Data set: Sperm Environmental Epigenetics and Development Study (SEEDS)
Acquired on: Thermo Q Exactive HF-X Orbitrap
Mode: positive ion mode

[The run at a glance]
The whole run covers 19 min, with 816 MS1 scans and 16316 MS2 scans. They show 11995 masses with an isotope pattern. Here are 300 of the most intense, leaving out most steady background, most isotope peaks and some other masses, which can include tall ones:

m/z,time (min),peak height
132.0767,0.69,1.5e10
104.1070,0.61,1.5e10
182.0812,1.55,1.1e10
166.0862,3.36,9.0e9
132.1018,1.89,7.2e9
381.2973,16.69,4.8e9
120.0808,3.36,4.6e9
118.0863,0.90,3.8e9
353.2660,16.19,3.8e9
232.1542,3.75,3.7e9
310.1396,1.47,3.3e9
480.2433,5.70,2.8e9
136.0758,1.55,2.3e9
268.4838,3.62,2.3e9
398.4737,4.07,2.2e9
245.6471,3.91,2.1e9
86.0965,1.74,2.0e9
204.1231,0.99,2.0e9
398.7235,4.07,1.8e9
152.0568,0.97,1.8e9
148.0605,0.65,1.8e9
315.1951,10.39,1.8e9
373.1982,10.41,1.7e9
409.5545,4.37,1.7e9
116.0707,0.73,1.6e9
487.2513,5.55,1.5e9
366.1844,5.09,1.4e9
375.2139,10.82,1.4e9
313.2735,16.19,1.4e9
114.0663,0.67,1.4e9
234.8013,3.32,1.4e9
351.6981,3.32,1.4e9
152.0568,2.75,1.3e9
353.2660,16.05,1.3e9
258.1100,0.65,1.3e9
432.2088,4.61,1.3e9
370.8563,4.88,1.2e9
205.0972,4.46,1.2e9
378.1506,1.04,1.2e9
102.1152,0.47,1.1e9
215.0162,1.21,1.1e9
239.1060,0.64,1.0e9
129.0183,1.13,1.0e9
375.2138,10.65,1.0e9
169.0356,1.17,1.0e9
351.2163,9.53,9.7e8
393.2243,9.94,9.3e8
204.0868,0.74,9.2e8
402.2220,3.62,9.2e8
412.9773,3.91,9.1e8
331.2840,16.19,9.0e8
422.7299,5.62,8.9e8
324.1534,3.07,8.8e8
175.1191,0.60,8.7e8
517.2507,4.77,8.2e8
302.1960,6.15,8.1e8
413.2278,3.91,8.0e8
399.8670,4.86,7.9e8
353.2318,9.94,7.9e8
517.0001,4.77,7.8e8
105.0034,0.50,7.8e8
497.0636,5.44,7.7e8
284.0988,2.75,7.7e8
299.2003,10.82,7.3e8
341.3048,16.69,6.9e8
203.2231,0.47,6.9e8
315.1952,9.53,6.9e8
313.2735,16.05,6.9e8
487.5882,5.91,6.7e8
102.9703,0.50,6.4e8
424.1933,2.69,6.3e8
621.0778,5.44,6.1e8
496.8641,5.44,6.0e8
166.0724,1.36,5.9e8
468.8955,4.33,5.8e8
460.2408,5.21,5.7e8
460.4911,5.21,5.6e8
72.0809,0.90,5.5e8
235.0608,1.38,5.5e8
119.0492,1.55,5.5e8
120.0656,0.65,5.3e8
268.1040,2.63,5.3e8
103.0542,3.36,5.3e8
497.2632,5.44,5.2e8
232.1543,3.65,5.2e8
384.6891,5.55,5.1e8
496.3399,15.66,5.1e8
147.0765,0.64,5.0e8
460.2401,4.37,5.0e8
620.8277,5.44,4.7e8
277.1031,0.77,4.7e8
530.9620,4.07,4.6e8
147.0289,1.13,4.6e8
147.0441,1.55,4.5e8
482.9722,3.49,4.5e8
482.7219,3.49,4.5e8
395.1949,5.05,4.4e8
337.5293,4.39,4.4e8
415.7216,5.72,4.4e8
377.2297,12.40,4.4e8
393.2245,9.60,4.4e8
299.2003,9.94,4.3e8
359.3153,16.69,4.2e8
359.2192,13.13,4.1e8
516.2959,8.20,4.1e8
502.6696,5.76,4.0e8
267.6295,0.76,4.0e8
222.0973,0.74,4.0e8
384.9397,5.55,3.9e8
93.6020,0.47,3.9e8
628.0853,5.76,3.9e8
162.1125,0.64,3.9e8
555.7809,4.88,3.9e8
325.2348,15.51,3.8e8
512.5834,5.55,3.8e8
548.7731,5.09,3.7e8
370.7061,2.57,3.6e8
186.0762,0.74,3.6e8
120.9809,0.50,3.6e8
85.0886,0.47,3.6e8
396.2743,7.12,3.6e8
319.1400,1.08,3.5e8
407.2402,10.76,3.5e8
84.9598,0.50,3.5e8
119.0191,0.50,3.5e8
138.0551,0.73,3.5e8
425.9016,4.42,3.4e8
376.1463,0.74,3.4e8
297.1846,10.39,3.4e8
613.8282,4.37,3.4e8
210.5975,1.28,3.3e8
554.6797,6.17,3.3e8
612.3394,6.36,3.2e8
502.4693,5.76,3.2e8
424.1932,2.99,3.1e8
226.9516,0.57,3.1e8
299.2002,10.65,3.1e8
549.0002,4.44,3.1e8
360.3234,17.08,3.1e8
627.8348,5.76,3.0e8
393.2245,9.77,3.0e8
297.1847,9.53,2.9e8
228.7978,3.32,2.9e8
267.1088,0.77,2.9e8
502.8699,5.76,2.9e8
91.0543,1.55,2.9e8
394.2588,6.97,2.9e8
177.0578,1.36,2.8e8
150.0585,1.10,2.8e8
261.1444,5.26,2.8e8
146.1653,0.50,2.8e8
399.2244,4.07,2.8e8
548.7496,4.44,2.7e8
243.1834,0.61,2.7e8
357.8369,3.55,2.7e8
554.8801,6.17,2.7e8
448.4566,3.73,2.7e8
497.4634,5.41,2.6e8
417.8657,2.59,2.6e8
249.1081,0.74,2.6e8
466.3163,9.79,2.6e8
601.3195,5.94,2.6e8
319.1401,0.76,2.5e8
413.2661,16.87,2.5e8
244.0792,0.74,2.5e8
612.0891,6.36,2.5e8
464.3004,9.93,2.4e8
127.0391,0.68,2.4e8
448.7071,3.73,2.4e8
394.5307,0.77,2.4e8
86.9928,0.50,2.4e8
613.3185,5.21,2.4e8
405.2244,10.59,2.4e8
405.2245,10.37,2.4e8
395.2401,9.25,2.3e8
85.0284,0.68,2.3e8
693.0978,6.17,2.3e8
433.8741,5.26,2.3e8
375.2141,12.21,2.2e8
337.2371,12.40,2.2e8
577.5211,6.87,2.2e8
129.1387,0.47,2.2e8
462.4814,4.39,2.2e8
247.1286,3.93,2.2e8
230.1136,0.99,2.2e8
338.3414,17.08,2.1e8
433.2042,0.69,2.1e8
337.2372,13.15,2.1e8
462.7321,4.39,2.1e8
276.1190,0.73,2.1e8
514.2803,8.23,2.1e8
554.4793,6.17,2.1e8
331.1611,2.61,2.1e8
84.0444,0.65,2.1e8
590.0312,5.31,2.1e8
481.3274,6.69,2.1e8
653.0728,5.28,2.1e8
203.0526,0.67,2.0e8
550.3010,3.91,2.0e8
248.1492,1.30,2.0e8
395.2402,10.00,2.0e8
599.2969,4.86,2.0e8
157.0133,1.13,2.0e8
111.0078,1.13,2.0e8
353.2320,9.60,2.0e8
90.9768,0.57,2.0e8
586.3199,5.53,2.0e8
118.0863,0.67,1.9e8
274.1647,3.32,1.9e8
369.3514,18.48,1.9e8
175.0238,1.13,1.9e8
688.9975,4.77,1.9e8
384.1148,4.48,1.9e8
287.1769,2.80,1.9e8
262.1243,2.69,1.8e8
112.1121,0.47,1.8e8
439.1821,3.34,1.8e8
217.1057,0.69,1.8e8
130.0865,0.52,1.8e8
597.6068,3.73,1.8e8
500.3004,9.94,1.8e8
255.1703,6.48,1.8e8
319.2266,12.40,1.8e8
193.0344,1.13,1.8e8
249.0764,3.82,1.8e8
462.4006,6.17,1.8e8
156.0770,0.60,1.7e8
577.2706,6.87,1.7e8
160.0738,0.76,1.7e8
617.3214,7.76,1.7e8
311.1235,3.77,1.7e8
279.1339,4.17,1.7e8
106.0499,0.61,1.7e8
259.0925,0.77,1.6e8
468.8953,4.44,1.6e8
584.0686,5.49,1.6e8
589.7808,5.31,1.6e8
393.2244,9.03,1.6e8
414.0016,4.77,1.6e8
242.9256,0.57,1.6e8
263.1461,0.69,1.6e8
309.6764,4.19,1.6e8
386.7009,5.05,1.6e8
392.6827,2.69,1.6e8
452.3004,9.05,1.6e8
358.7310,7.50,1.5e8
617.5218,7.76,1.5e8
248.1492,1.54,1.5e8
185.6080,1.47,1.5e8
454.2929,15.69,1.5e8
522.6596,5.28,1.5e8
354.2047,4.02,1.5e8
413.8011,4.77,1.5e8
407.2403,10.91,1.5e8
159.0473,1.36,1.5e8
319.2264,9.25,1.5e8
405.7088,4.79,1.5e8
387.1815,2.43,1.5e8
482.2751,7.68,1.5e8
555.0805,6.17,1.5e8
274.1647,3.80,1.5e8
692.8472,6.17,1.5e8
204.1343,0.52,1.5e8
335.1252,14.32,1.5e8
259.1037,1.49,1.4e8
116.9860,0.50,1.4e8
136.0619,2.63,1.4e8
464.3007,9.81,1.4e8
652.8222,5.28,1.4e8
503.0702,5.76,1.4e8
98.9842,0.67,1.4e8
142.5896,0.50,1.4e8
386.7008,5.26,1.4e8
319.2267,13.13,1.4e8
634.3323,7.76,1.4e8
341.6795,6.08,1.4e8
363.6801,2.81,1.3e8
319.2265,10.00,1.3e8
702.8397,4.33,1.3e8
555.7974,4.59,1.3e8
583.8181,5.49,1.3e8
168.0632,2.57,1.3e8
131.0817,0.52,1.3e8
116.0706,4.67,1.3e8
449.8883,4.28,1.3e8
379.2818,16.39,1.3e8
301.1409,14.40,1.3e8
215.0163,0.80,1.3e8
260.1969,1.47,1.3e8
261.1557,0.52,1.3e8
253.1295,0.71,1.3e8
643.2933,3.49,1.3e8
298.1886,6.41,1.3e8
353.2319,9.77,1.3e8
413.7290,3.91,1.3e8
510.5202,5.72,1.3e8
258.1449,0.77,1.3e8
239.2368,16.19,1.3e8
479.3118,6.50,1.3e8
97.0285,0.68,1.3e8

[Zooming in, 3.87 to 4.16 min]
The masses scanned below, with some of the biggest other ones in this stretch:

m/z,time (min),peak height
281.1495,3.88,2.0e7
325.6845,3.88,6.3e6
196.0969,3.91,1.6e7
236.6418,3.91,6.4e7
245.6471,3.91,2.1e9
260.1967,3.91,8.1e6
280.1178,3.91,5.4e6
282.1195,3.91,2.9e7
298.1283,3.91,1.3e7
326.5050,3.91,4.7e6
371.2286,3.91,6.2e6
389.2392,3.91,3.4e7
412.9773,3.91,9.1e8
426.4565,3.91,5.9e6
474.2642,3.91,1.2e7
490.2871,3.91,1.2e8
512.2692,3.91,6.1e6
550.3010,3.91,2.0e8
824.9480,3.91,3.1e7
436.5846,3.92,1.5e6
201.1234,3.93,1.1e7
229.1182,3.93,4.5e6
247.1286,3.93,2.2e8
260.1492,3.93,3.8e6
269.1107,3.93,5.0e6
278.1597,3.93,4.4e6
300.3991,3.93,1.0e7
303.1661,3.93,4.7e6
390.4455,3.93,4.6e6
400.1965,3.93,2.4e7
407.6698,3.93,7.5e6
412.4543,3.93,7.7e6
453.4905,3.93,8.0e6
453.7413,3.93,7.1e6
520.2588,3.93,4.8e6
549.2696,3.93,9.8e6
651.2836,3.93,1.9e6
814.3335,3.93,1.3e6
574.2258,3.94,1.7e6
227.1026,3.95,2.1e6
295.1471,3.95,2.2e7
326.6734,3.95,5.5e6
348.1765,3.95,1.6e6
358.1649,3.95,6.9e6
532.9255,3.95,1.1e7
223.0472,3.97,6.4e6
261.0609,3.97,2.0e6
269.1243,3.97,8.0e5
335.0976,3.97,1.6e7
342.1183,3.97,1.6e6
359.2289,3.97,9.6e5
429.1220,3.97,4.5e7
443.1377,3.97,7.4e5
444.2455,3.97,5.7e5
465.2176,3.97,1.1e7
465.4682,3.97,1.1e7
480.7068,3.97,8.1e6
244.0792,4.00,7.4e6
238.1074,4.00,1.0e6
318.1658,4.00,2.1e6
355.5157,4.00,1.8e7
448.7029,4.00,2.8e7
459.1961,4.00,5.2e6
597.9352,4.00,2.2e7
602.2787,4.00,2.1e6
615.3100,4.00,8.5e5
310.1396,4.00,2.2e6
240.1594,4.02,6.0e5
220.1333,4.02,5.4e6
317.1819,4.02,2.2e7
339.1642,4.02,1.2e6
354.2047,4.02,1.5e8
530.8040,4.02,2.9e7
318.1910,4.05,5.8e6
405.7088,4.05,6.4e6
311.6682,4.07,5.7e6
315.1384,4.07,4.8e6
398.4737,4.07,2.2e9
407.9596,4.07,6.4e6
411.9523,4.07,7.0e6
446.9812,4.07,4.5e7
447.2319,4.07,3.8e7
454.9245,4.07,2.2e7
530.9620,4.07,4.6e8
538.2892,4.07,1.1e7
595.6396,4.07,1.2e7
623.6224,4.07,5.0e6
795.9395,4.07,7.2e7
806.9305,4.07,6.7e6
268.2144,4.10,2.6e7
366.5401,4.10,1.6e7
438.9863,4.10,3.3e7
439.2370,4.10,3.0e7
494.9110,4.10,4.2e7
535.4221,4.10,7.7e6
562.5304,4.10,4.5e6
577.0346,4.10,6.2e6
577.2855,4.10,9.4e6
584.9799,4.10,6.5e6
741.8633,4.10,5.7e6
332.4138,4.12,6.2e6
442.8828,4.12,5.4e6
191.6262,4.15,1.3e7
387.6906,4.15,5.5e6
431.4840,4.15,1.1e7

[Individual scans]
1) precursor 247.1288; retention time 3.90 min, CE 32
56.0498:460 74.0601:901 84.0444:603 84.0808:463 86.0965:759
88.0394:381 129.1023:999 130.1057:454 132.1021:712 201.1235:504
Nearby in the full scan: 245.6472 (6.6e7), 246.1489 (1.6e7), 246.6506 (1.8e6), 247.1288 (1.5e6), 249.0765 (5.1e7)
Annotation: [M+H]+ of C10H18N2O5; probably aspartylleucine, CC(C)CC(NC(=O)C(N)CC(=O)O)C(=O)O or a near isomer. (p = 0.71) Likely class: Carboxylic acids and derivatives. The spectrum may be mixed.
Peaks: 56.0498: C3H6N+; 74.0601: C3H8NO+; 84.0444: C4H6NO+; 84.0808: C5H10N+; 86.0965: C5H12N+; 88.0394: C3H6NO2+; 129.1023: C6H13N2O+; 132.1021: C6H14NO2+; 201.1235: C9H17N2O3+ (CH2O2 lost)

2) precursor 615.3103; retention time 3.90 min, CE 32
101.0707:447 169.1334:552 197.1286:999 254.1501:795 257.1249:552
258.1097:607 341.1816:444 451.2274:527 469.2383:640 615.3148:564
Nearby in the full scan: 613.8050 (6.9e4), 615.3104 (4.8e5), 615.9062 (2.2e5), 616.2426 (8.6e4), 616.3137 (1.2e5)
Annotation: Tentative formulas, best first: C24H47N4O14+, score 0.25; C25H43N8O10+, score 0.09. Small ions: 169.1334 C9H17N2O+, 101.0707 C4H9N2O+.

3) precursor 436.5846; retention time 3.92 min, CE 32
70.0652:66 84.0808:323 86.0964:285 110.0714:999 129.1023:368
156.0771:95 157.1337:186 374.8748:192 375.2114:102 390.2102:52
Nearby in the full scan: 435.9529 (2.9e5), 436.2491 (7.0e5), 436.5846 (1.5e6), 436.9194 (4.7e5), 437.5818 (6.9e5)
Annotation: Small ions: 157.1337 C8H17N2O+, 156.0771 C6H10N3O2+, 129.1023 C6H13N2O+, 110.0714 C5H8N3+, 86.0964 C5H12N+, 84.0808 C5H10N+, 70.0652 C4H8N+. Commonly read as 110.0714 (histidine immonium), 86.0964 (leucine or isoleucine immonium), 84.0808 (lysine or pipecolate immonium), though other structures fit.

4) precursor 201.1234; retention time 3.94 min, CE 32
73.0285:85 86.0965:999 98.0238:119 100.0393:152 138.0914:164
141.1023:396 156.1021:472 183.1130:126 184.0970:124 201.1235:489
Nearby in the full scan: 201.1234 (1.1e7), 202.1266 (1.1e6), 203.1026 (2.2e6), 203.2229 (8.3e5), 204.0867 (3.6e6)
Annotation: Ion formula C9H17N2O3+; adduct and structure open. Possibly formed in the source. (p = 0.98).
Peaks: 73.0285: C3H5O2+; 86.0965: C5H12N+; 98.0238: C4H4NO2+; 100.0393: C4H6NO2+; 138.0914: C8H12NO+ (CH5NO2 lost); 141.1023: C7H13N2O+ (C2H4O2 lost); 156.1021: C8H14NO2+ (CH3NO lost); 183.1130: C9H15N2O2+ (H2O lost); 184.0970: C9H14NO3+ (NH3 lost); 201.1235: C9H17N2O3+ precursor

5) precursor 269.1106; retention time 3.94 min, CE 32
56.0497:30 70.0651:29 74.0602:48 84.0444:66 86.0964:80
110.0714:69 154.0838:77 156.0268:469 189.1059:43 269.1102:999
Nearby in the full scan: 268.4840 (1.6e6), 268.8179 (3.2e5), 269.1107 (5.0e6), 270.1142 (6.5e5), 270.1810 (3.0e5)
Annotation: Elutes with scan 1, and the two masses fit one molecule, C10H18N2O5, as [M+H]+ there and [M+Na]+ here. The ion is then C10H18N2NaO5+.
Peaks: 56.0497: C3H6N+; 70.0651: C4H8N+; 74.0602: C3H8NO+; 84.0444: C4H6NO+; 86.0964: C5H12N+; 154.0838: C6H13NNaO2+; 156.0268: C4H7NNaO4+; 269.1102: C10H18N2NaO5+ precursor

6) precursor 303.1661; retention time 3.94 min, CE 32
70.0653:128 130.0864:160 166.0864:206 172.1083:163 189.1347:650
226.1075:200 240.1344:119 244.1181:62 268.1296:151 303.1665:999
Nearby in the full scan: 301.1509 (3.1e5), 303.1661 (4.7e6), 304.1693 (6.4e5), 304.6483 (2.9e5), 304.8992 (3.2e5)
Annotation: C12H23N4O5+ fits the precursor's mass; [M+H]+ of C12H22N4O5. Structure not assigned.
Peaks: 70.0653: C4H8N+; 130.0864: C6H12NO2+; 166.0864: C9H12NO2+; 172.1083: C7H14N3O2+; 189.1347: C7H17N4O2+; 226.1075: C11H16NO4+ (CH7N3O lost); 240.1344: C11H18N3O3+ (CH5NO2 lost); 244.1181: C11H18NO5+ (CH5N3 lost); 268.1296: C12H18N3O4+ (H2O + NH3 lost); 303.1665: C12H23N4O5+ precursor

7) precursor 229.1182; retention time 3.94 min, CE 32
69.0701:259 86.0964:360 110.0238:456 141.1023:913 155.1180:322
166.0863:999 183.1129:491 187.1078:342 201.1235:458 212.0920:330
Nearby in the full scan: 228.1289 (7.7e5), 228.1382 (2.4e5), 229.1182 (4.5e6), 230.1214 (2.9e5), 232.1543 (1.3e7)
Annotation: Appears at about the same time as scan 1, and the two masses fit one molecule, C10H18N2O5, as [M+H]+ there and [M+H-H2O]+ here. The ion is then C10H17N2O4+.
Peaks: 69.0701: C5H9+; 86.0964: C5H12N+; 110.0238: C5H4NO2+; 141.1023: C7H13N2O+ (C3H4O3 lost); 155.1180: C8H15N2O+ (C2H2O3 lost); 166.0863: C9H12NO2+ (CH5NO2 lost); 183.1129: C9H15N2O2+ (CH2O2 lost); 187.1078: C8H15N2O3+ (C2H2O lost); 201.1235: C9H17N2O3+ (CO lost); 212.0920: C10H14NO4+ (NH3 lost)

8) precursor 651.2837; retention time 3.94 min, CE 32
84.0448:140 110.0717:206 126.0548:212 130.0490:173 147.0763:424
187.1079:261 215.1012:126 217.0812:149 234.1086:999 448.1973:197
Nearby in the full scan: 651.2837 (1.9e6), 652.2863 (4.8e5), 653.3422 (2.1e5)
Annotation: Tentative formulas, best first: C25H43N6O14+, score 0.31. Small ions: 147.0763 C5H11N2O3+, 126.0548 C6H8NO2+, 110.0717 C5H8N3+, 84.0448 C4H6NO+. Commonly read as 110.0717 (histidine immonium), though other structures fit.

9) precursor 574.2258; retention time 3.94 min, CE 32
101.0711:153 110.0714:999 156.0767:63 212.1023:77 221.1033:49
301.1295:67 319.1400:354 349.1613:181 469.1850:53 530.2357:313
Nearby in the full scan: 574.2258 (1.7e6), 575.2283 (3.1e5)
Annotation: Precursor loses CO2 to 530.2357. Small ions: 156.0767 C6H10N3O2+, 110.0714 C5H8N3+, 101.0711 C4H9N2O+. Commonly read as 110.0714 (histidine immonium), though other structures fit.

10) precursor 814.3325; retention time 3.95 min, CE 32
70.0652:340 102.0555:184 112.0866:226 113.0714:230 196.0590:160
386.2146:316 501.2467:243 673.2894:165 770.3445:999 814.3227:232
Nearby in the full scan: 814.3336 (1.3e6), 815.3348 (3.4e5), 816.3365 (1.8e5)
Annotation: Precursor loses CO2 to 770.3445. Small ions: 113.0714 C5H9N2O+, 112.0866 C5H10N3+, 102.0555 C4H8NO2+, 70.0652 C4H8N+. Commonly read as 70.0652 (proline immonium), though other structures fit.

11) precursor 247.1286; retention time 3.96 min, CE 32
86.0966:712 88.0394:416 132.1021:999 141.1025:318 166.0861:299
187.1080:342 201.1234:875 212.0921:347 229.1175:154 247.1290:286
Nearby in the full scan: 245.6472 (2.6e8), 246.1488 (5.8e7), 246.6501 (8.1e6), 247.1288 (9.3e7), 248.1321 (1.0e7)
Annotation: Putatively aspartylleucine (C10H18N2O5, [M+H]+): CC(C)CC(NC(=O)C(N)CC(=O)O)C(=O)O Regioisomers cannot be ruled out by MS2. Compound class: Organic acids and derivatives / Carboxylic acids and derivatives.
Peaks: 86.0966: C5H12N+; 88.0394: C3H6NO2+; 132.1021: C6H14NO2+; 141.1025: C7H13N2O+; 166.0861: C9H12NO2+; 187.1080: C8H15N2O3+ (C2H4O2 lost); 201.1234: C9H17N2O3+ (CH2O2 lost); 212.0921: C10H14NO4+ (H2O + NH3 lost); 247.1290: C10H19N2O5+ precursor

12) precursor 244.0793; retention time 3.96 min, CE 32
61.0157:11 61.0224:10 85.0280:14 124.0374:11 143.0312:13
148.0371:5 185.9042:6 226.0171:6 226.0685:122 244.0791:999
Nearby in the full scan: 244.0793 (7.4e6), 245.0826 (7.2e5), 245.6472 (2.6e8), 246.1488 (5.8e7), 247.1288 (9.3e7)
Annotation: Tentatively N-Acetyl-D-Mannosamine, CC(=O)NC(C=O)C(O)C(O)C(O)CO (C8H15NO6, [M+Na]+). (p = 0.68). Likely class: Organooxygen compounds.
Peaks: 85.0280: C4H5O2+; 124.0374: C4H7NNaO2+; 143.0312: C4H8NaO4+; 226.0685: C8H13NNaO5+ (H2O lost); 244.0791: C8H15NNaO6+ precursor
Ranked candidates for C8H15NO6 [M+Na]+: N-Acetyl-D-Mannosamine, CC(=O)NC(C=O)C(O)C(O)C(O)CO 0.68; N-acetylglucosamine, CC(=O)NC1C(O)OC(CO)C(O)C1O 0.07; something else 0.25

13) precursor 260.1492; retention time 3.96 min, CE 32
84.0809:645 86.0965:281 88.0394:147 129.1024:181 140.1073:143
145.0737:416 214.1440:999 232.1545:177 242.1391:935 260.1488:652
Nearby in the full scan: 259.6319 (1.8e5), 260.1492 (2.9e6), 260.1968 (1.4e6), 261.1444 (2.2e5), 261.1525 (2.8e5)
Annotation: Ion formula C12H22NO5+; adduct and structure open. (p = 0.98). Likely class: Carboxylic acids and derivatives.
Peaks: 84.0809: C5H10N+; 86.0965: C5H12N+; 88.0394: C3H6NO2+; 140.1073: C8H14NO+; 214.1440: C11H20NO3+ (CH2O2 lost); 232.1545: C11H22NO4+ (CO lost); 242.1391: C12H20NO4+ (H2O lost); 260.1488: C12H22NO5+ precursor

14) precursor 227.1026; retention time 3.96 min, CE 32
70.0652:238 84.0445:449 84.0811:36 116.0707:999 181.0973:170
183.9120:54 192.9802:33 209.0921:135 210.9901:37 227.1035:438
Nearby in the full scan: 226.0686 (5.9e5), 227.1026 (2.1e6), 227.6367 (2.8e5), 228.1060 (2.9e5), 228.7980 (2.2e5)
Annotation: [M+H]+, C10H14N2O4, OC(=O)C1CCCN1C(=O)C1CCC(=O)N1, PyroGlu-Pro [level 2]. (Carboxylic acids and derivatives).
Peaks: 70.0652: C4H8N+ pyrrolinium (proline/pyrrolidine immonium); 84.0445: C4H6NO+ from *C1CCC(=O)N1; 84.0811: C5H10N+; 116.0707: C5H10NO2+; 181.0973: C9H13N2O2+ (CH2O2 lost); 209.0921: C10H13N2O3+ (H2O lost); 227.1035: C10H15N2O4+ precursor

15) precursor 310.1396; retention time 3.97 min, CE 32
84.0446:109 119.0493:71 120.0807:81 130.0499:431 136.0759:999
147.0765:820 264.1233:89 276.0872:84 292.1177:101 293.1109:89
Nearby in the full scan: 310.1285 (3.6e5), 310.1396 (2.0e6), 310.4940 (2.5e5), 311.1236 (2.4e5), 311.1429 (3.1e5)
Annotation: [M+H]+ of C14H19N3O5; probably tyrosylglutamine, NC(=O)CCC(NC(=O)C(N)Cc1ccc(O)cc1)C(=O)O or a near isomer. (p = 0.76). Likely class: Carboxylic acids and derivatives.
Peaks: 84.0446: C4H6NO+; 119.0493: C8H7O+; 120.0807: C8H10N+; 130.0499: C5H8NO3+; 136.0759: C8H10NO+; 147.0765: C5H11N2O3+

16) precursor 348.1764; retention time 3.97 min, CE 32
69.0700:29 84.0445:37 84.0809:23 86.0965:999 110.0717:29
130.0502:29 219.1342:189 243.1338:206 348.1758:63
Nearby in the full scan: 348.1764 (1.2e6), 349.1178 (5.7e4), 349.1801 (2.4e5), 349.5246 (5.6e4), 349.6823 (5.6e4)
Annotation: C14H26N3O7+; most likely C14H25N3O7 as [M+H]+. No structure assigned. (p = 0.98).
Peaks: 86.0965: C5H12N+; 219.1342: C9H19N2O4+; 243.1338: C11H19N2O4+; 348.1758: C14H26N3O7+ precursor
Ranked candidates for C14H25N3O7 [M+H]+: CC(C)CC(NC(=O)CCC(N)C(=O)O)C(=O)NC(CO)C(=O)O 0.08; Ile-Glu-Ser, CCC(C)C(N)C(=O)NC(CCC(=O)O)C(=O)NC(CO)C(=O)O 0.04; CCC(C)C(NC(=O)CCC(N)C(=O)O)C(=O)NC(CO)C(=O)O (in silico) 0.04; something else 0.84

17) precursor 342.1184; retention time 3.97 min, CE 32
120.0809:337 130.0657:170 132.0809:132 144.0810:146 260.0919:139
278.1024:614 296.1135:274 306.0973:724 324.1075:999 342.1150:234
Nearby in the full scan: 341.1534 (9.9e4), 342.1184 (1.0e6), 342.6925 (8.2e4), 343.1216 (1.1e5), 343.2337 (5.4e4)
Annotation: Level 3: related to the [M+H]+ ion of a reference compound, O=CC(NC(Cc1ccccc1)C(=O)O)C(O)C(O)C(O)CO, with +O -H2 (+13.9793 Da). So [M+H]+ of C15H19NO8. Likely change: CH2 oxidized to a carbonyl. The link is tentative.
Peaks: 120.0809: C8H10N+; 130.0657: C9H8N+; 132.0809: C9H10N+; 144.0810: C10H10N+; 260.0919: C14H14NO4+; 278.1024: C14H16NO5+ (CH2O2 + H2O lost); 296.1135: C14H18NO6+ (CH2O2 lost); 306.0973: C15H16NO6+ (2 H2O lost); 324.1075: C15H18NO7+ (H2O lost); 342.1150: C15H20NO8+ precursor

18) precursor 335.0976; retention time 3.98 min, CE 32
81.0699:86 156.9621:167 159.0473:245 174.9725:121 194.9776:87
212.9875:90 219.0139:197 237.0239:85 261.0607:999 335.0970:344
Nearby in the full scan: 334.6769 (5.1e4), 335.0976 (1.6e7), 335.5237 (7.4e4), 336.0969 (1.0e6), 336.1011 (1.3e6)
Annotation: The ion is best explained as C13H19O10+.
Peaks: 81.0699: C6H9+; 219.0139: C7H7O8+; 237.0239: C7H9O9+ (C6H10O lost); 261.0607: C10H13O8+ (C3H6O2 lost); 335.0970: C13H19O10+ precursor

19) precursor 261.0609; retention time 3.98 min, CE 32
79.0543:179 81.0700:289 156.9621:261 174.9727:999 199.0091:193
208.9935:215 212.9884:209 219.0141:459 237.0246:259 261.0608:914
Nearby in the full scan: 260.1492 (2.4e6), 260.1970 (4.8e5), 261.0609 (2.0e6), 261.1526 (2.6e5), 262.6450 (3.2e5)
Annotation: Elutes with scan 18, which has this ion among its fragments, so it may be a piece broken off in the ion source. Going by this scan only: Precursor loses C3H6 to 219.0141.

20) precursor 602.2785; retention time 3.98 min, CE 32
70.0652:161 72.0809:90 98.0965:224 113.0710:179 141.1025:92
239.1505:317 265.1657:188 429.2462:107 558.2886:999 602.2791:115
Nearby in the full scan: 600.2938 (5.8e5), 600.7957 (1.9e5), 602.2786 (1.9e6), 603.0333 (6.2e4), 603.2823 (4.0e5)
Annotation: Tentative formulas, best first: C24H40N7O11+, score 0.31. Precursor loses CO2 to 558.2886. Small ions: 141.1025 C7H13N2O+, 113.0710 C5H9N2O+, 98.0965 C6H12N+, 72.0809 C4H10N+, 70.0652 C4H8N+. Commonly read as 70.0652 (proline immonium), though other structures fit.

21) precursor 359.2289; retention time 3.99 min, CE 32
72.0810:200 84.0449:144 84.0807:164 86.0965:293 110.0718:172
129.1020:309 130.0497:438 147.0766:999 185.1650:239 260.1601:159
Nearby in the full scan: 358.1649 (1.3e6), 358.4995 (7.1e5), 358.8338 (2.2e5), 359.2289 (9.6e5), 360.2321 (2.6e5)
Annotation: C16H31N4O5+; most likely C16H30N4O5 as [M+H]+. No structure assigned. (p = 0.97) Likely class: Polypeptides. The spectrum may be mixed.
Peaks: 72.0810: C4H10N+; 84.0449: C4H6NO+; 84.0807: C5H10N+; 86.0965: C5H12N+; 110.0718: C5H8N3+; 129.1020: C6H13N2O+; 130.0497: C5H8NO3+; 147.0766: C5H11N2O3+; 185.1650: C10H21N2O+; 260.1601: C11H22N3O4+ (C5H9NO lost)
Ranked candidates for C16H30N4O5 [M+H]+: Val-Leu-Gln, CC(C)CC(NC(=O)C(N)C(C)C)C(=O)NC(CCC(N)=O)C(=O)O 0.21; Val-Ile-Gln, CCC(C)C(NC(=O)C(N)C(C)C)C(=O)NC(CCC(N)=O)C(=O)O 0.12; something else 0.67

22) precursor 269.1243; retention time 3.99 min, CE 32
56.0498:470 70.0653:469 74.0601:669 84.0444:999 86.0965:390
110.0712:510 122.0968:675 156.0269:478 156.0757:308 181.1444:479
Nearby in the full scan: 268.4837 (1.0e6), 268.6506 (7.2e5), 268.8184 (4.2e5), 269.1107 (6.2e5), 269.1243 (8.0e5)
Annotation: Tentative formulas, best first: C11H17N4O4+, score 0.49. Small ions: 110.0712 C5H8N3+, 86.0965 C5H12N+, 84.0444 C4H6NO+, 74.0601 C3H8NO+, 70.0653 C4H8N+, 56.0498 C3H6N+. Commonly read as 110.0712 (histidine immonium), 86.0965 (leucine or isoleucine immonium), 84.0444 (glutamate or glutamine fragment), though other structures fit. The spectrum may be mixed.

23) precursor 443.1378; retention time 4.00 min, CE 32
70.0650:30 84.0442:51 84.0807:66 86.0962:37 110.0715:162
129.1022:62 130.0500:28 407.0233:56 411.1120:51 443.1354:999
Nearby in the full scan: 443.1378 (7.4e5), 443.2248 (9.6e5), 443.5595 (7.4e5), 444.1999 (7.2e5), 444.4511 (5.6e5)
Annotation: Tentative formulas, best first: C19H17F2N8O3+, score 0.93. If C19H17F2N8O3+: peaks explained: 411.1120 C18H13F2N8O2+, 130.0500 C5H8NO3+, 86.0962 C5H12N+, 84.0807 C5H10N+, 84.0442 C4H6NO+, 70.0650 C4H8N+. Precursor loses CH4O to 411.1120. The spectrum may be mixed.

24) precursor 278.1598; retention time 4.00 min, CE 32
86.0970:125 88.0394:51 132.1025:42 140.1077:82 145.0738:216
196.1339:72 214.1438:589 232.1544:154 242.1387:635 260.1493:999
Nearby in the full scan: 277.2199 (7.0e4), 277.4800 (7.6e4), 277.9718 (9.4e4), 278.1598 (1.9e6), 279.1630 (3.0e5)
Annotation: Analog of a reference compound (CC(C)CC(NC(C=O)C(O)C(O)C(O)CO)C(=O)O); mass difference -15.9949, -O. That gives C12H23NO6 ([M+H]+). Reads as one oxygen fewer (a deoxy form). The link is tentative.
Peaks: 86.0970: C5H12N+; 132.1025: C6H14NO2+; 140.1077: C8H14NO+; 196.1339: C11H18NO2+; 214.1438: C11H20NO3+ (CH2O2 + H2O lost); 232.1544: C11H22NO4+ (CH2O2 lost); 242.1387: C12H20NO4+ (2 H2O lost); 260.1493: C12H22NO5+ (H2O lost)

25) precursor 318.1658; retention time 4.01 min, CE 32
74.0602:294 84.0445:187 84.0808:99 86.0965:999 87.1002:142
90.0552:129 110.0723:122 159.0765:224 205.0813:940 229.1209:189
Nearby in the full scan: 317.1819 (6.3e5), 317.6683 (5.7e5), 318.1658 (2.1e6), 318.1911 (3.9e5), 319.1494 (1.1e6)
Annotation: C13H24N3O6+; most likely C13H23N3O6 as [M+H]+. No structure assigned. This scan alone may not settle the call. (p = 0.92).
Peaks: 74.0602: C3H8NO+; 84.0445: C4H6NO+; 84.0808: C5H10N+; 86.0965: C5H12N+; 90.0552: C3H8NO2+; 159.0765: C6H11N2O3+; 205.0813: C7H13N2O5+; 229.1209: C13H15N3O+•

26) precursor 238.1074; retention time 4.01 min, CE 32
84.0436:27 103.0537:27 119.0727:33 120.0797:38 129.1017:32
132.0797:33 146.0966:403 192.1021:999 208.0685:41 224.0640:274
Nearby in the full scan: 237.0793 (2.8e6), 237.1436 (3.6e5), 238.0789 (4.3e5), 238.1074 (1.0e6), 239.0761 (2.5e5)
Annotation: Tentatively 1-carboxyethylphenylalanine, CC(NC(Cc1ccccc1)C(=O)O)C(=O)O (C12H15NO4, [M+H]+). (p = 0.55). Likely class: Carboxylic acids and derivatives. This scan alone may not settle the call.
Peaks: 146.0966: C10H12N+ (C2H4O4 lost); 192.1021: C11H14NO2+ (CH2O2 lost)
Ranked candidates for C12H15NO4 [M+H]+: 1-carboxyethylphenylalanine, CC(NC(Cc1ccccc1)C(=O)O)C(=O)O 0.55; something else 0.45

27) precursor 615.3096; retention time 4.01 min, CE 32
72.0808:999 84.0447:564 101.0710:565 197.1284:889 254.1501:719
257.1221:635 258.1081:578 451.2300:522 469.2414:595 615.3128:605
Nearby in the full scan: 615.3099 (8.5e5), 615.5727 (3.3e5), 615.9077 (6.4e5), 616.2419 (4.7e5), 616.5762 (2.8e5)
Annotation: Tentative formulas, best first: C25H43N8O10+, score 0.30. Small ions: 101.0710 C4H9N2O+, 84.0447 C4H6NO+, 72.0808 C4H10N+. Commonly read as 84.0447 (glutamate or glutamine fragment), though other structures fit. The spectrum may be mixed.

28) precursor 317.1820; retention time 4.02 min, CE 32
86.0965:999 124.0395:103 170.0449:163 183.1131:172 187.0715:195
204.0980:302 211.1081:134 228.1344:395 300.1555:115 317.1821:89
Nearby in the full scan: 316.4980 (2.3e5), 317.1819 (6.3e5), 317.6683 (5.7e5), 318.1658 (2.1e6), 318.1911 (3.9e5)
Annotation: Tentatively Leu-Asn-Ala, CC(C)CC(N)C(=O)NC(CC(N)=O)C(=O)NC(C)C(=O)O or a related isomer (C13H24N4O5, [M+H]+). (p = 0.51) Likely class: Polypeptides. The spectrum may be mixed.
Peaks: 86.0965: C5H12N+; 124.0395: C6H6NO2+; 170.0449: C7H8NO4+; 183.1131: C9H15N2O2+; 187.0715: C7H11N2O4+; 204.0980: C7H14N3O4+; 211.1081: C10H15N2O3+; 228.1344: C10H18N3O3+ (C3H7NO2 lost); 300.1555: C13H22N3O5+ (NH3 lost); 317.1821: C13H25N4O5+ precursor
Ranked candidates for C13H24N4O5 [M+H]+: Leu-Asn-Ala, CC(C)CC(N)C(=O)NC(CC(N)=O)C(=O)NC(C)C(=O)O 0.20; Ile-Asn-Ala, CCC(C)C(N)C(=O)NC(CC(N)=O)C(=O)NC(C)C(=O)O 0.13; something else 0.67

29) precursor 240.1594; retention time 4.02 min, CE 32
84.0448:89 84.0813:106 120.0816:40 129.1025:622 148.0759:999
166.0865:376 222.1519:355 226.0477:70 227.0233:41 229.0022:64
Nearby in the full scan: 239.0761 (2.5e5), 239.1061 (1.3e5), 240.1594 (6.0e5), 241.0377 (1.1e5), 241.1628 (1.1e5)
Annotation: [M+H]+ of C13H21NO3, probably Salbutamol, CC(C)(C)NCC(O)c1ccc(O)c(CO)c1. Much of the strong signal is not assigned to this ion.

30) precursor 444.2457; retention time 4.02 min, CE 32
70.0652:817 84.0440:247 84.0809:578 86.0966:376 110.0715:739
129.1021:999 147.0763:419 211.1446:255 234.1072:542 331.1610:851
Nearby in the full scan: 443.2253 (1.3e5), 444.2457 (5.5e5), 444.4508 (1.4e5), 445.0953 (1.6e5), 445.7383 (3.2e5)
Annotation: Tentative formulas, best first: C19H34N5O7+, score 0.19. Small ions: 147.0763 C5H11N2O3+, 129.1021 C6H13N2O+, 110.0715 C5H8N3+, 86.0966 C5H12N+, 84.0809 C5H10N+, 84.0440 C4H6NO+, 70.0652 C4H8N+. Commonly read as 110.0715 (histidine immonium), 86.0966 (leucine or isoleucine immonium), 84.0809 (lysine or pipecolate immonium), though other structures fit. The spectrum may be mixed.

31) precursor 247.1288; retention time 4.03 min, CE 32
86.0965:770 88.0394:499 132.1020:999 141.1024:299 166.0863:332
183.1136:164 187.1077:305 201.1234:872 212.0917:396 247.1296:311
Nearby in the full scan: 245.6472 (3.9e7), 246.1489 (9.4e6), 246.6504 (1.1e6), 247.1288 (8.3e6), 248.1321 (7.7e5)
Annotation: C10H19N2O5+; most likely C10H18N2O5 as [M+H]+. No structure assigned. (p = 0.96). Likely class: Carboxylic acids and derivatives.
Peaks: 86.0965: C5H12N+; 88.0394: C3H6NO2+; 132.1020: C6H14NO2+; 141.1024: C7H13N2O+; 166.0863: C9H12NO2+; 183.1136: C9H15N2O2+ (CH2O2 + H2O lost); 187.1077: C8H15N2O3+ (C2H4O2 lost); 201.1234: C9H17N2O3+ (CH2O2 lost); 212.0917: C10H14NO4+ (H2O + NH3 lost); 247.1296: C10H19N2O5+ precursor

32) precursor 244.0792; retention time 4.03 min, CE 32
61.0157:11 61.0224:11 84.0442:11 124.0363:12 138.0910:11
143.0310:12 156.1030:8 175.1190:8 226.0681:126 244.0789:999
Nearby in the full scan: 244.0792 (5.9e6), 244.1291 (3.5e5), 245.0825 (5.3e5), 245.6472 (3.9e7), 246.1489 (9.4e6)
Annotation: Tentatively N-Acetyl-D-Mannosamine, CC(=O)NC(C=O)C(O)C(O)C(O)CO (C8H15NO6, [M+Na]+). (p = 0.67). Likely class: Organooxygen compounds.
Peaks: 84.0442: C4H6NO+; 124.0363: C4H7NNaO2+; 143.0310: C4H8NaO4+; 226.0681: C8H13NNaO5+ (H2O lost); 244.0789: C8H15NNaO6+ precursor
Ranked candidates for C8H15NO6 [M+Na]+: N-Acetyl-D-Mannosamine, CC(=O)NC(C=O)C(O)C(O)C(O)CO 0.67; N-acetylglucosamine, CC(=O)NC1C(O)OC(CO)C(O)C1O 0.07; something else 0.26

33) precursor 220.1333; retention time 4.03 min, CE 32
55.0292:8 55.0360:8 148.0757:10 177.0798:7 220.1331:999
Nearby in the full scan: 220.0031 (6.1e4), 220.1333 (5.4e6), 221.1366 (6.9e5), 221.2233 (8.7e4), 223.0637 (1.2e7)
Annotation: Tentative composition C13H18NO2+.

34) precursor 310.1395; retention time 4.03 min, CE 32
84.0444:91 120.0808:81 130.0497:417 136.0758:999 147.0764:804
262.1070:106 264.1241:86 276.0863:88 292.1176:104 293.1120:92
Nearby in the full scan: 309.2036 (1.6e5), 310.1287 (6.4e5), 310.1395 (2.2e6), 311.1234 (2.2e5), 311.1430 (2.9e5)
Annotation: [M+H]+ of C14H19N3O5; probably tyrosylglutamine, NC(=O)CCC(NC(=O)C(N)Cc1ccc(O)cc1)C(=O)O or a near isomer. (p = 0.75). Likely class: Carboxylic acids and derivatives.
Peaks: 84.0444: C4H6NO+; 120.0808: C8H10N+; 130.0497: C5H8NO3+; 136.0758: C8H10NO+; 147.0764: C5H11N2O3+

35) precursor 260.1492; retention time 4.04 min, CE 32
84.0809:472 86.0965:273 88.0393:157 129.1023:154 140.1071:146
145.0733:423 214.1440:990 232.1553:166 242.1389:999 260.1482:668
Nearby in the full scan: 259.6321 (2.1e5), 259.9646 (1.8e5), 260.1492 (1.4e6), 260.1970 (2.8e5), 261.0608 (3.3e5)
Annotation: Elutes with scan 24, and together they fit one molecule, C12H23NO6, as [M+H]+ there and [M+H-H2O]+ here. The ion is then C12H22NO5+.
Peaks: 84.0809: C5H10N+; 86.0965: C5H12N+; 88.0393: C3H6NO2+; 140.1071: C8H14NO+; 214.1440: C11H20NO3+ (CH2O2 lost); 232.1553: C11H22NO4+ (CO lost); 242.1389: C12H20NO4+ (H2O lost); 260.1482: C12H22NO5+ precursor

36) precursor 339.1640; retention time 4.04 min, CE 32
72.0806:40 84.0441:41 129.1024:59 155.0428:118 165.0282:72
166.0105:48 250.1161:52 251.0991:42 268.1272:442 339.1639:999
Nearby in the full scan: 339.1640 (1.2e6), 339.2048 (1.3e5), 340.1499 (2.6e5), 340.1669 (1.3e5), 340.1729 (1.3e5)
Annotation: Comes out with scan 28, and the two masses fit one molecule, C13H24N4O5, as [M+H]+ there and [M+Na]+ here. The ion is then C13H24N4NaO5+.
Peaks: 72.0806: C4H10N+; 84.0441: C4H6NO+; 129.1024: C6H13N2O+; 155.0428: C4H8N2NaO3+; 165.0282: C5H6N2NaO3+; 166.0105: C5H5NNaO4+; 250.1161: C10H17N3NaO3+ (C3H7NO2 lost); 268.1272: C10H19N3NaO4+ (C3H5NO lost); 339.1639: C13H24N4NaO5+ precursor

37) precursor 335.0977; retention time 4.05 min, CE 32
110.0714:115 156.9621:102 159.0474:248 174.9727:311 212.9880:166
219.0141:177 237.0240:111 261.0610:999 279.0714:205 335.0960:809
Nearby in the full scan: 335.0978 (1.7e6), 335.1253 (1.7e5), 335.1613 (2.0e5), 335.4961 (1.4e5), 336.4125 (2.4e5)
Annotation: Tentative formulas, best first: C13H19O10+, score 0.86. If C13H19O10+: assigned ions: 279.0714 C10H15O9+, 261.0610 C10H13O8+, 237.0240 C7H9O9+, 219.0141 C7H7O8+.

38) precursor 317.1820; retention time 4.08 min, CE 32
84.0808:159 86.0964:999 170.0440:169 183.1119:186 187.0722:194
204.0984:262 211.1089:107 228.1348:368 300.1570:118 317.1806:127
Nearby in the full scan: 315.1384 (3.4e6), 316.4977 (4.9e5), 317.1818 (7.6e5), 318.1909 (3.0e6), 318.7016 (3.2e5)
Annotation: Tentatively Leu-Asn-Ala, CC(C)CC(N)C(=O)NC(CC(N)=O)C(=O)NC(C)C(=O)O or a related isomer (C13H24N4O5, [M+H]+). (p = 0.50). Likely class: Polypeptides.
Peaks: 84.0808: C5H10N+; 86.0964: C5H12N+; 187.0722: C7H11N2O4+; 204.0984: C7H14N3O4+; 228.1348: C10H18N3O3+ (C3H7NO2 lost); 317.1806: C13H25N4O5+ precursor
Ranked candidates for C13H24N4O5 [M+H]+: Leu-Asn-Ala, CC(C)CC(N)C(=O)NC(CC(N)=O)C(=O)NC(C)C(=O)O 0.20; Ile-Asn-Ala, CCC(C)C(N)C(=O)NC(CC(N)=O)C(=O)NC(C)C(=O)O 0.13; something else 0.67

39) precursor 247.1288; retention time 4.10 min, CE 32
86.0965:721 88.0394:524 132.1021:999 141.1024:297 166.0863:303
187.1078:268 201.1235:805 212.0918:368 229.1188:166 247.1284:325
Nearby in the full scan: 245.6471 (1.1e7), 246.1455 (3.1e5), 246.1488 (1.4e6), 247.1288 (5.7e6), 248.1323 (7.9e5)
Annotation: Putatively aspartylleucine (C10H18N2O5, [M+H]+): CC(C)CC(NC(=O)C(N)CC(=O)O)C(=O)O Stereochemistry is not determined. Class: Organic acids and derivatives / Carboxylic acids and derivatives.
Peaks: 86.0965: C5H12N+; 88.0394: C3H6NO2+; 132.1021: C6H14NO2+; 141.1024: C7H13N2O+; 166.0863: C9H12NO2+; 187.1078: C8H15N2O3+ (C2H4O2 lost); 201.1235: C9H17N2O3+ (CH2O2 lost); 212.0918: C10H14NO4+ (H2O + NH3 lost); 229.1188: C10H17N2O4+ (H2O lost); 247.1284: C10H19N2O5+ precursor

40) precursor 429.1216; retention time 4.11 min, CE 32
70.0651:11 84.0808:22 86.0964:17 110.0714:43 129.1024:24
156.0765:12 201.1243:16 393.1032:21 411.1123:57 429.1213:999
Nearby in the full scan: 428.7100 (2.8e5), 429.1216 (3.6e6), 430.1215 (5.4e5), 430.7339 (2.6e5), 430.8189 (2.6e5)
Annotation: Precursor loses H2O to 411.1123. Small ions: 156.0765 C6H10N3O2+, 129.1024 C6H13N2O+, 110.0714 C5H8N3+, 86.0964 C5H12N+, 84.0808 C5H10N+, 70.0651 C4H8N+. Commonly read as 110.0714 (histidine immonium), 86.0964 (leucine or isoleucine immonium), 84.0808 (lysine or pipecolate immonium), though other structures fit.

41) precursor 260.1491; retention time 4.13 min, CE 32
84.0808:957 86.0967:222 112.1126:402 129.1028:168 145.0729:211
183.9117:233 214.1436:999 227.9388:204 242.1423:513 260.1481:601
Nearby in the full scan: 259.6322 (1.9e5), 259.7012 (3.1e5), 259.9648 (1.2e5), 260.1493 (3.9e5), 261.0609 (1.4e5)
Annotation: Comes out with scan 24, and the two masses fit one molecule, C12H23NO6, as [M+H]+ there and [M+H-H2O]+ here. The ion is then C12H22NO5+.
Peaks: 84.0808: C5H10N+; 86.0967: C5H12N+; 112.1126: C7H14N+; 214.1436: C11H20NO3+ (CH2O2 lost); 260.1481: C12H22NO5+ precursor

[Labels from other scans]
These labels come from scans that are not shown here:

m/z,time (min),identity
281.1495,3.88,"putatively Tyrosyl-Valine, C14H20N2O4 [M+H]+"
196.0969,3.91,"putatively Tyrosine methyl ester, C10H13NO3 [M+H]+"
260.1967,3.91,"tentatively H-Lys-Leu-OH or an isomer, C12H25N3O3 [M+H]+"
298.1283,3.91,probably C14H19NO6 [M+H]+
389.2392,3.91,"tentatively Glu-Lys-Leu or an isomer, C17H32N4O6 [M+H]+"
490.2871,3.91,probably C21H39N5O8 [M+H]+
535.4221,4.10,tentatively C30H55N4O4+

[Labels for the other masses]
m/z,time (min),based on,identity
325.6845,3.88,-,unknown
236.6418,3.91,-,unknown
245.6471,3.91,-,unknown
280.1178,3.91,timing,probably [M+H-H2O]+ of the molecule that gives 298.1283 (C14H19NO6)
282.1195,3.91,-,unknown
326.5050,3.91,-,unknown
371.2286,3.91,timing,probably [M+H-H2O]+ of the molecule that gives 389.2392 (tentatively Glu-Lys-Leu or an isomer)
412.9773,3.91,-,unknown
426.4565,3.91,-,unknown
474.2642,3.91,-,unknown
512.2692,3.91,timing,probably [M+Na]+ of the molecule that gives 490.2871 (C21H39N5O8)
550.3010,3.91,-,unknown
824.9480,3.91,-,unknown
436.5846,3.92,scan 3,unknown
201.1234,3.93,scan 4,C9H17N2O3+
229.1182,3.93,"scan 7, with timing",probably [M+H-H2O]+ of the molecule that gives 247.1286 (likely aspartylleucine or an isomer)
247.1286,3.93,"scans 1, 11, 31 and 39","likely aspartylleucine or an isomer, C10H18N2O5 [M+H]+ (the spectrum may be mixed)"
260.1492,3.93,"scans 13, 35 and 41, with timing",probably [M+H-H2O]+ of the molecule that gives 278.1597 (C12H23NO6)
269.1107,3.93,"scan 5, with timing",probably [M+Na]+ of the molecule that gives 247.1286 (likely aspartylleucine or an isomer)
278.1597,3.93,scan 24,probably C12H23NO6 [M+H]+
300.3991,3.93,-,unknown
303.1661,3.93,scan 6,probably C12H22N4O5 [M+H]+
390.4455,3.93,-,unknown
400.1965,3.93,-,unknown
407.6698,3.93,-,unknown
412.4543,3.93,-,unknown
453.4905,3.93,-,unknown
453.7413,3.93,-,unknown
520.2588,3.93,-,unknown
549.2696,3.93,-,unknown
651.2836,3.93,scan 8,unknown
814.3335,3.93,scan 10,unknown
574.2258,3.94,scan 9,unknown
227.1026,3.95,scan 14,"putatively PyroGlu-Pro, C10H14N2O4 [M+H]+"
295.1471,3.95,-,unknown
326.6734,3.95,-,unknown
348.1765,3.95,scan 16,probably C14H25N3O7 [M+H]+
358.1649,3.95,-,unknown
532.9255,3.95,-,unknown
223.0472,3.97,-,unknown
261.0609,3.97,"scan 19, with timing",probably an in-source fragment of the molecule that gives 335.0976 (C13H19O10+)
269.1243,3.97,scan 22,unknown
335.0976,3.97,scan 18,C13H19O10+
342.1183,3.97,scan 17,probably C15H19NO8 [M+H]+
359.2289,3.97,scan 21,probably C16H30N4O5 [M+H]+ (the spectrum may be mixed)
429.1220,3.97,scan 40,unknown
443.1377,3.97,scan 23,unknown
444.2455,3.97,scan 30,unknown
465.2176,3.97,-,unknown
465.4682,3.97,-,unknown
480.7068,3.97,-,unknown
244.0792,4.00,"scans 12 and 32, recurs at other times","tentatively N-Acetyl-D-Mannosamine, C8H15NO6 [M+Na]+ (perhaps background, or a peak's tail)"
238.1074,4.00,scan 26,"tentatively 1-carboxyethylphenylalanine, C12H15NO4 [M+H]+"
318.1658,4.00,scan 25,probably C13H23N3O6 [M+H]+
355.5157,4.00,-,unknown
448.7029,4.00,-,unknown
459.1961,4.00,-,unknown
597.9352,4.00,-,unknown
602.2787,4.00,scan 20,unknown
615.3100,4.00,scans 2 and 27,unknown
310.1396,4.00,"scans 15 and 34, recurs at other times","likely tyrosylglutamine or an isomer, C14H19N3O5 [M+H]+ (perhaps background, or a peak's tail)"
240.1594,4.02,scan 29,"likely Salbutamol, C13H21NO3 [M+H]+ (the spectrum may be mixed)"
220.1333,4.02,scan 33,tentatively C13H18NO2+
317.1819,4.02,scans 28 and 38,"tentatively Leu-Asn-Ala or an isomer, C13H24N4O5 [M+H]+ (the spectrum may be mixed)"
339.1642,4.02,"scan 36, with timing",probably [M+Na]+ of the molecule that gives 317.1819 (tentatively Leu-Asn-Ala or an isomer)
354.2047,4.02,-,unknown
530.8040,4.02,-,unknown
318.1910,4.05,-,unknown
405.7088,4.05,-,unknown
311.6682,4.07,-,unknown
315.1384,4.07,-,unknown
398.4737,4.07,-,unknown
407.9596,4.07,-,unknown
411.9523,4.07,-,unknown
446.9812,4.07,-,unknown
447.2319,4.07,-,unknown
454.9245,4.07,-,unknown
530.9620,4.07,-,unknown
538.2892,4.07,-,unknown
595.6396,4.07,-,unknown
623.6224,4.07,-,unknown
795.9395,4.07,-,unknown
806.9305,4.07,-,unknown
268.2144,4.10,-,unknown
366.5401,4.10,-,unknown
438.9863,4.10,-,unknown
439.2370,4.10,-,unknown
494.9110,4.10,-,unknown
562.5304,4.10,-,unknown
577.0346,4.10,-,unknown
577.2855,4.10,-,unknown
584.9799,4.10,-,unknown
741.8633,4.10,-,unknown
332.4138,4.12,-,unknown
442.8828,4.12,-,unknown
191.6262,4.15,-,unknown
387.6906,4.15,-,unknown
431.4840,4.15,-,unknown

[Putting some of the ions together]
- At 3.91 min, 2 masses probably come from one molecule, tentatively Glu-Lys-Leu or an isomer (C17H32N4O6): 389.2392 [M+H]+ and 371.2286 [M+H-H2O]+.
- At 3.91 min, 2 masses probably come from one molecule, C21H39N5O8: 490.2871 [M+H]+ and 512.2692 [M+Na]+.
- At 3.91 min, 2 masses probably come from one molecule, C14H19NO6: 298.1283 [M+H]+ and 280.1178 [M+H-H2O]+.
- At 3.93 min, 3 masses probably come from one molecule, likely aspartylleucine or an isomer (C10H18N2O5): 247.1286 [M+H]+, 269.1107 [M+Na]+ and 229.1182 [M+H-H2O]+.
- At 3.93 min, 2 masses probably come from one molecule, C12H23NO6: 278.1597 [M+H]+ and 260.1492 [M+H-H2O]+.
- At 4.02 min, 2 masses probably come from one molecule, tentatively Leu-Asn-Ala or an isomer (C13H24N4O5): 317.1819 [M+H]+ and 339.1642 [M+Na]+.